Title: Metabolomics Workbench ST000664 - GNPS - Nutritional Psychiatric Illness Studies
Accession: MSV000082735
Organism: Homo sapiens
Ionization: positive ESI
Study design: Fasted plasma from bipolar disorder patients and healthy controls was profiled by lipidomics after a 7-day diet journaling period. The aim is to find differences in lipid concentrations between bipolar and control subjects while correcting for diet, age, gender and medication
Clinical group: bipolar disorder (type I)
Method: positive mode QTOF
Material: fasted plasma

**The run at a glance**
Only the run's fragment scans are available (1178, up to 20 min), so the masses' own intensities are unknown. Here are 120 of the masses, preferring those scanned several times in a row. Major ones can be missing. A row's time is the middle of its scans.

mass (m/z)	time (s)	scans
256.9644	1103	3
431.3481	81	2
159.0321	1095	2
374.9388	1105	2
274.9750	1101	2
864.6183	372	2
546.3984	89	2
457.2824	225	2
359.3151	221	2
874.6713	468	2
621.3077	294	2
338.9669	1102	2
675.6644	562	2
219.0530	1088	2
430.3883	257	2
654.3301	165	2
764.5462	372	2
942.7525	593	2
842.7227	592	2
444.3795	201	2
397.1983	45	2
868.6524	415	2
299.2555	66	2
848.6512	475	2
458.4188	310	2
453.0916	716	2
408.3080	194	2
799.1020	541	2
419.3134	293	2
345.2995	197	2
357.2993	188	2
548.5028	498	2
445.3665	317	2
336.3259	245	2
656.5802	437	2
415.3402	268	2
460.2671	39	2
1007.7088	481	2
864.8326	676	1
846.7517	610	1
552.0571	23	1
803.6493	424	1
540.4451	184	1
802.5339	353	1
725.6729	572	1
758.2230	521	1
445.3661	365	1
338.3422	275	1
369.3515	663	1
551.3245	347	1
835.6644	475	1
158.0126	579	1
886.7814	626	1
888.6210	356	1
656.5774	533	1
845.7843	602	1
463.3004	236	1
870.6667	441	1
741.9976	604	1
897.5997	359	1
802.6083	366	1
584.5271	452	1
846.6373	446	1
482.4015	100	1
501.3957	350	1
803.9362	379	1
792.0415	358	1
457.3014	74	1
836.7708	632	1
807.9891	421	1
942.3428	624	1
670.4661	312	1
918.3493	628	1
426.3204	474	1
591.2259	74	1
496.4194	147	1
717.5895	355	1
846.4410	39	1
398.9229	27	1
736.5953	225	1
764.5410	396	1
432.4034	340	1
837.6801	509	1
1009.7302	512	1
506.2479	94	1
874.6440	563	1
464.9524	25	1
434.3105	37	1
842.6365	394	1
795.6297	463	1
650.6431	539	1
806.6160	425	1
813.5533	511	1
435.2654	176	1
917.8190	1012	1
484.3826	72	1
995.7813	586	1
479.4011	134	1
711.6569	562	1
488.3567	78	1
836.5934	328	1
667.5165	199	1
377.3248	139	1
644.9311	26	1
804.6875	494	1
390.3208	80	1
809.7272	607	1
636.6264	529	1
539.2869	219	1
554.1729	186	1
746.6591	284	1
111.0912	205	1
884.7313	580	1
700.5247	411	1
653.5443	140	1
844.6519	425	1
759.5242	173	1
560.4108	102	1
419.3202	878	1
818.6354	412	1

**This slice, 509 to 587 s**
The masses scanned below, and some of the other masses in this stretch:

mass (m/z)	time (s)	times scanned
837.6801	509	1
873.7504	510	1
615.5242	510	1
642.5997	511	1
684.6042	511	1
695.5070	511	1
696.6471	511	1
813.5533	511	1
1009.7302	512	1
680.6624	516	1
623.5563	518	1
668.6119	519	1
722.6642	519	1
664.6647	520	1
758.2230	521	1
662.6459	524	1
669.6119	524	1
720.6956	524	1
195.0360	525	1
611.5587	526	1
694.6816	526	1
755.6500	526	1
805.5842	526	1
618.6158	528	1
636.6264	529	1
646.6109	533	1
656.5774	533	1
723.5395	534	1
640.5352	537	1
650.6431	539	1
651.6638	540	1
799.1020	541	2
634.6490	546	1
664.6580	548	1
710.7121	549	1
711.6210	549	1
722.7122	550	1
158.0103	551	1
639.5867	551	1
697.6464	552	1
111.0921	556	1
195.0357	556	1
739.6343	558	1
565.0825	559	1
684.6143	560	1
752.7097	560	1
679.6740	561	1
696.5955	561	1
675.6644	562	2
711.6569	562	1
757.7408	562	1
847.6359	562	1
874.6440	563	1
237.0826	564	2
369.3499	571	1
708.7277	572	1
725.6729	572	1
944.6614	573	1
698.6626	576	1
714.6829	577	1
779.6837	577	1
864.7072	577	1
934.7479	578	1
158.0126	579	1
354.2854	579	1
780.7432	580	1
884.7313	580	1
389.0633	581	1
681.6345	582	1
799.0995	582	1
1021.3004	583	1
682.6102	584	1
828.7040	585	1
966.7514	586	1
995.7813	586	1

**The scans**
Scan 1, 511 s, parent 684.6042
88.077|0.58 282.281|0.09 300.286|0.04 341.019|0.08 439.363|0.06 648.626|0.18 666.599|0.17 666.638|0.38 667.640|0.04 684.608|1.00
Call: Mass differences fit HCl to 648.626. Fragments with one fitting formula: 88.077 C4H10NO+.

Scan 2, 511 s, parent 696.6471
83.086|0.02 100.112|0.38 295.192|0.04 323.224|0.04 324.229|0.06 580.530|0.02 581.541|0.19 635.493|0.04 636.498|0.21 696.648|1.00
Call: Tentative composition C43H86NO5+. Confidence 0.64.
Peak assignments:
- m/z 696.648 C43H86NO5+ (precursor)
- m/z 580.530 C36H70NO4+ (C7H16O lost)
- m/z 324.229 C19H32O4+•
- m/z 323.224 C19H31O4+
- m/z 295.192 C17H27O4+
- m/z 100.112 C6H14N+
- m/z 83.086 C6H11+
Possible structures for C43H85NO5 [M+H]+ (probability):
- CC(C)CCC(COC(=O)CCCCCCCC(CCCCCCCC(=O)OCC(CCC(C)C)C(C)C)OCCCCN(C)C)C(C)C: 0.12
- CCCCCCCCCCCCCCCCCC(=O)OCC(COCCN(CC)CC)OC(=O)CCCCCCCCCCCCCCC (in silico): 0.04
- other: 0.84

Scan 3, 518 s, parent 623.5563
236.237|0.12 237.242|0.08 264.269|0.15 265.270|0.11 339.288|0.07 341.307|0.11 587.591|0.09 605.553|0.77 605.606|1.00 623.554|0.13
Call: Composition C39H75O5+; not identified further. Much of the strong signal is not assigned to this ion.

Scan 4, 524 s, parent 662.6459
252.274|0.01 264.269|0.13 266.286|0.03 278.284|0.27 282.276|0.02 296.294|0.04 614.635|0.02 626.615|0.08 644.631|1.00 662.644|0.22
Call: A weak lead: Cer 43:2;O2, C43H83NO3, [M+H]+. Confidence 0.59.
Peak assignments:
- m/z 662.644 C43H84NO3+ (precursor)
- m/z 644.631 C43H82NO2+ (H2O lost)
- m/z 278.284 C19H36N+
- m/z 264.269 C18H34N+

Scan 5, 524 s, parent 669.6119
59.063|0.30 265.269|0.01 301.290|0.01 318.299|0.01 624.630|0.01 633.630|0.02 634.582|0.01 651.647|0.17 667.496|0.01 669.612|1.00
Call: Composition C40H81N2O5+; not identified further. Another ion of the same compound would help confirm this.

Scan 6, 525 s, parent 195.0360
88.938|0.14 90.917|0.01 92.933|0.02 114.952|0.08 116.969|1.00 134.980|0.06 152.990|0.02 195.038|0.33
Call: Likely inorganic or metal-containing ion. Confidence 0.80.

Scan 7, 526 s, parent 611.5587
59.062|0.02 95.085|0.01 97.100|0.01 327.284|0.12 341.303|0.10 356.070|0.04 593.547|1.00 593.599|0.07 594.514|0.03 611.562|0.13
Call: Tentative composition C38H75O5+.
Peak assignments:
- m/z 611.562 C38H75O5+ (precursor)
- m/z 593.547 C38H73O4+ (H2O lost)

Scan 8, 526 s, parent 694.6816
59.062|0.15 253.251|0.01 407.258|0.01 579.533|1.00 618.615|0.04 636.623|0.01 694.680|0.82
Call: Likely inorganic or metal-containing ion. Confidence 0.80.

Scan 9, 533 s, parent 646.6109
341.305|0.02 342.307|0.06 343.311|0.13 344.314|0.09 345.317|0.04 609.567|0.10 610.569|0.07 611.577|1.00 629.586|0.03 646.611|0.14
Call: Mass differences fit H2O + NH3 to 611.577. Formula candidates: C42H80NO3+ 0.87. Assuming C42H80NO3+: assigned product ions: 611.577 C42H75O2+, 344.314 C20H42NO3+.

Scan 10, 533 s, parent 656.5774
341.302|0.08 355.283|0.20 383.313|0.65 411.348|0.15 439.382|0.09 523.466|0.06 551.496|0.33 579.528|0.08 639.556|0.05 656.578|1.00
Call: C39H78NO6+; most likely C39H74O6 as [M+NH4]+. No structure assigned. Confidence 0.82. Likely class: Glycerolipids. A better scan would help confirm this.
Peak assignments:
- m/z 656.578 C39H78NO6+ (precursor)
- m/z 639.556 C39H75O6+ (NH3 lost)
- m/z 411.348 C25H47O4+
- m/z 383.313 C23H43O4+
- m/z 355.283 C21H39O4+

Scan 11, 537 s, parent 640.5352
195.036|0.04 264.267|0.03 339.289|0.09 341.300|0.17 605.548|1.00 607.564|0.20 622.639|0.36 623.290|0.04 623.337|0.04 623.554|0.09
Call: Likely inorganic or metal-containing ion. Confidence 0.80.

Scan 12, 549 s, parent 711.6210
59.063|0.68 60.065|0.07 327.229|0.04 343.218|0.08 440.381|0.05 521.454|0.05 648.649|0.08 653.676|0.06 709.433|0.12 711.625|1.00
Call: Tentative composition C42H83N2O6+. Another ion of the same compound would help confirm this.

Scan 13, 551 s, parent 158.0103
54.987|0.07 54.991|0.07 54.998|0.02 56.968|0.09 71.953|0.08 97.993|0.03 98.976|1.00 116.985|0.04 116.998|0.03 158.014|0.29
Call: Likely inorganic or metal-containing ion. Confidence 0.80.

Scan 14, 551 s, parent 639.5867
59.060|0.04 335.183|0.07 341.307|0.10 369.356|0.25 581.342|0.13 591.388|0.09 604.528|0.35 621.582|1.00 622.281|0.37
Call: Tentative composition C40H79O5+.
Peak assignments:
- m/z 621.582 C40H77O4+ (H2O lost)
- m/z 341.307 C21H41O3+

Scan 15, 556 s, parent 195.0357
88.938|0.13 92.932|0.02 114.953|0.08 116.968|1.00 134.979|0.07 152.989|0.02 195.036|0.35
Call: Likely inorganic or metal-containing ion. Confidence 0.80.

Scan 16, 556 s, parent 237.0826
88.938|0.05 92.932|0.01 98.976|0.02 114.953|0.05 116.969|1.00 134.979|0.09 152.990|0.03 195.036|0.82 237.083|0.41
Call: Likely inorganic or metal-containing ion. Confidence 0.93.

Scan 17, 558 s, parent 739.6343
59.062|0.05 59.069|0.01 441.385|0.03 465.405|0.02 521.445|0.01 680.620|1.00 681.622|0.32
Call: Formula candidates: C47H83N2O4+ 0.09.

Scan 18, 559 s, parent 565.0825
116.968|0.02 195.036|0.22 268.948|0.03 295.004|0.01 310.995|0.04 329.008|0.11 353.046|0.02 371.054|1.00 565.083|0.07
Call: Formula candidates: C27H22N2O8PS+ 0.10.

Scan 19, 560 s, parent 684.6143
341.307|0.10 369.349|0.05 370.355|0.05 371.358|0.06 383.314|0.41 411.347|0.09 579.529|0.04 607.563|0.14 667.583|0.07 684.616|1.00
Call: Tentative composition C41H82NO6+. Confidence 0.73. Likely class: Glycerolipids.
Peak assignments:
- m/z 684.616 C41H82NO6+ (precursor)
- m/z 667.583 C41H79O6+ (NH3 lost)
- m/z 607.563 C39H75O4+ (C2H7NO2 lost)
- m/z 411.347 C25H47O4+
- m/z 383.314 C23H43O4+

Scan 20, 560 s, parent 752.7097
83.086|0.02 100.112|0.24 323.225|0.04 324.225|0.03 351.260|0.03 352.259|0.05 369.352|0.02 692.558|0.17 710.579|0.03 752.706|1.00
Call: Fragments with one fitting formula: 100.112 C6H14N+, 83.086 C6H11+.

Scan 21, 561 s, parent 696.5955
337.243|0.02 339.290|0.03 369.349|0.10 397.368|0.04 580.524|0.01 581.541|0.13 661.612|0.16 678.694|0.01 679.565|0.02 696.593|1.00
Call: Tentative composition C45H78NO4+.

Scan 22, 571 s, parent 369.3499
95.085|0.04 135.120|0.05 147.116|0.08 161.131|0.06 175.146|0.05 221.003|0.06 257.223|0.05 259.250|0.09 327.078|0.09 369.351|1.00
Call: Tentative composition C27H45+.

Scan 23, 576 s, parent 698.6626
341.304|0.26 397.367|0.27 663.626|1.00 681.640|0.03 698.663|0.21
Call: Tentative composition C43H88NO5+.
Peak assignments:
- m/z 698.663 C43H88NO5+ (precursor)
- m/z 663.626 C43H83O4+ (H2O + NH3 lost)
- m/z 397.367 C25H49O3+
- m/z 341.304 C21H41O3+

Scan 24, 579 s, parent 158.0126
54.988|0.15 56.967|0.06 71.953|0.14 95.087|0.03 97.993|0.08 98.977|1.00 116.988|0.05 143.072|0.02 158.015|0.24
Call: Likely inorganic or metal-containing ion. Confidence 0.80.

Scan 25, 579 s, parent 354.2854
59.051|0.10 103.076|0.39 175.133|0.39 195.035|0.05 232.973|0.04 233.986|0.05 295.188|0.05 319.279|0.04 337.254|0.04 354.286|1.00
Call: C17H40NO6+; most likely C17H36O6 as [M+NH4]+. No structure assigned. A better scan would help confirm this. Confidence 0.81.
Peak assignments:
- m/z 354.286 C17H40NO6+ (precursor)
- m/z 175.133 C9H19O3+
- m/z 103.076 C5H11O2+
Possible structures for C17H36O6 [M+NH4]+ (probability):
- CCCCOCCOCCOCOCCOCCOCCCC: 0.34
- other: 0.66

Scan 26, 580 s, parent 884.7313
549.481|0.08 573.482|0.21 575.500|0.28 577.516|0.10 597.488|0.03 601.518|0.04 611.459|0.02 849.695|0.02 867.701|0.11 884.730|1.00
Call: Tentative composition C55H98NO7+.
Peak assignments:
- m/z 884.730 C55H98NO7+ (precursor)
- m/z 849.695 C55H93O6+ (H2O + NH3 lost)
- m/z 601.518 C39H69O4+
- m/z 597.488 C39H65O4+
- m/z 577.516 C37H69O4+
- m/z 575.500 C37H67O4+

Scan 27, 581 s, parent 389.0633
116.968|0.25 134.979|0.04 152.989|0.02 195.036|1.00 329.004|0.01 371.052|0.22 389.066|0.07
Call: Possibly a dimer of the ion at 195.036. Mass differences fit H2O to 371.052.

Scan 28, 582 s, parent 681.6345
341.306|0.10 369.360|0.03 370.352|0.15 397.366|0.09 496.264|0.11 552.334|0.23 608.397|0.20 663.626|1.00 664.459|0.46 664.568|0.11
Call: Tentative composition C43H85O5+.

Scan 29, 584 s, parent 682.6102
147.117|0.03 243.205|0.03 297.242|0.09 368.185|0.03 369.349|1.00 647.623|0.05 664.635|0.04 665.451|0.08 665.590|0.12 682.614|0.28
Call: Tentative composition C45H80NO3+. Another ion of the same compound would help confirm this.

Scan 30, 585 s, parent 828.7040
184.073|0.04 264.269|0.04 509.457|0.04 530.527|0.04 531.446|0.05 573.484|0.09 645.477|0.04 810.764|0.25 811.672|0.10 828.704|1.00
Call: Tentative composition C52H94NO6+.

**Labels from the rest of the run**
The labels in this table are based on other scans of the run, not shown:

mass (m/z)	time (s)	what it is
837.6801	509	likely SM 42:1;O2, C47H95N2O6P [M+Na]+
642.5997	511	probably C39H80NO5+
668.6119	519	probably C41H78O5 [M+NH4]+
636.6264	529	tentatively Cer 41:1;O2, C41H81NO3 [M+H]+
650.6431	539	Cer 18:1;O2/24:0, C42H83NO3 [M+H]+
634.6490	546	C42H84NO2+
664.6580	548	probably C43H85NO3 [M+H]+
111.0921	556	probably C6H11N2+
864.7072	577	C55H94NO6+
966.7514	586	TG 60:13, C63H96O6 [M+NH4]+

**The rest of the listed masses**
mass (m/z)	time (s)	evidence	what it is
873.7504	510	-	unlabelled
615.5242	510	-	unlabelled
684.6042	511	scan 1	unlabelled
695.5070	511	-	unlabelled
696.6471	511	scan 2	tentatively C43H86NO5+
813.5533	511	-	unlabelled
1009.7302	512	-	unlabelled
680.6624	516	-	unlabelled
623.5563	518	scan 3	probably C39H75O5+ (the spectrum may be mixed)
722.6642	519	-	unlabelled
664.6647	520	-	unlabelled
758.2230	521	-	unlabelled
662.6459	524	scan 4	tentatively Cer 43:2;O2, C43H83NO3 [M+H]+
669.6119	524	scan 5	probably C40H81N2O5+
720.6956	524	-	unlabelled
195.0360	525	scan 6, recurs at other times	probably an inorganic or metal-containing ion (perhaps background, or a peak's tail)
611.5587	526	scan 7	tentatively C38H75O5+
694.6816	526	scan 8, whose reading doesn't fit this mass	unlabelled
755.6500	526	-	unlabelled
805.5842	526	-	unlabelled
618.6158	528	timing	probably [M+H-H2O]+ of the molecule that gives 636.6264 (tentatively Cer 41:1;O2)
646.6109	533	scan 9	unlabelled
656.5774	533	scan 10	probably C39H74O6 [M+NH4]+
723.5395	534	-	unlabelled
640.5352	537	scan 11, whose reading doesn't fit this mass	unlabelled
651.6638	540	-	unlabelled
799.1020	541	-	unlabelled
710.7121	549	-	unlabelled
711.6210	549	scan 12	tentatively C42H83N2O6+
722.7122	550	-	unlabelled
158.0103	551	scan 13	probably an inorganic or metal-containing ion
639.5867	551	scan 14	tentatively C40H79O5+
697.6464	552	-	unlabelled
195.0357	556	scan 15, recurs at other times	probably an inorganic or metal-containing ion (perhaps background, or a peak's tail)
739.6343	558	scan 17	unlabelled
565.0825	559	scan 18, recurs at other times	unlabelled (perhaps background, or a peak's tail)
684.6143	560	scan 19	tentatively C41H82NO6+
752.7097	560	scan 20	unlabelled
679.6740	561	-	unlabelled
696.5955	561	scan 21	tentatively C45H78NO4+
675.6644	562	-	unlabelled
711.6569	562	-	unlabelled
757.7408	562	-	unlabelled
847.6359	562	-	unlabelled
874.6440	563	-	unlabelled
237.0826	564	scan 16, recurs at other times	probably an inorganic or metal-containing ion (perhaps background, or a peak's tail)
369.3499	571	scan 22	tentatively C27H45+
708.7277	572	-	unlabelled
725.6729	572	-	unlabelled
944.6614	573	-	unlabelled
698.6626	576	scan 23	tentatively C43H88NO5+
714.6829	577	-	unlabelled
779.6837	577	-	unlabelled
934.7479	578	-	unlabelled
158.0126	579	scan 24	probably an inorganic or metal-containing ion
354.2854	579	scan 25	probably C17H36O6 [M+NH4]+
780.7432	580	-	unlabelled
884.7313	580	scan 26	tentatively C55H98NO7+
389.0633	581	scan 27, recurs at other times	unlabelled (perhaps background, or a peak's tail)
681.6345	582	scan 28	tentatively C43H85O5+
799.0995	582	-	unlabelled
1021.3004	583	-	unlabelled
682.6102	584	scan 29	tentatively C45H80NO3+
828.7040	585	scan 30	tentatively C52H94NO6+
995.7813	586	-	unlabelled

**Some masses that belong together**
- At 529 s, 2 masses probably come from one molecule, tentatively Cer 41:1;O2 (C41H81NO3): 636.6264 [M+H]+ and 618.6158 [M+H-H2O]+.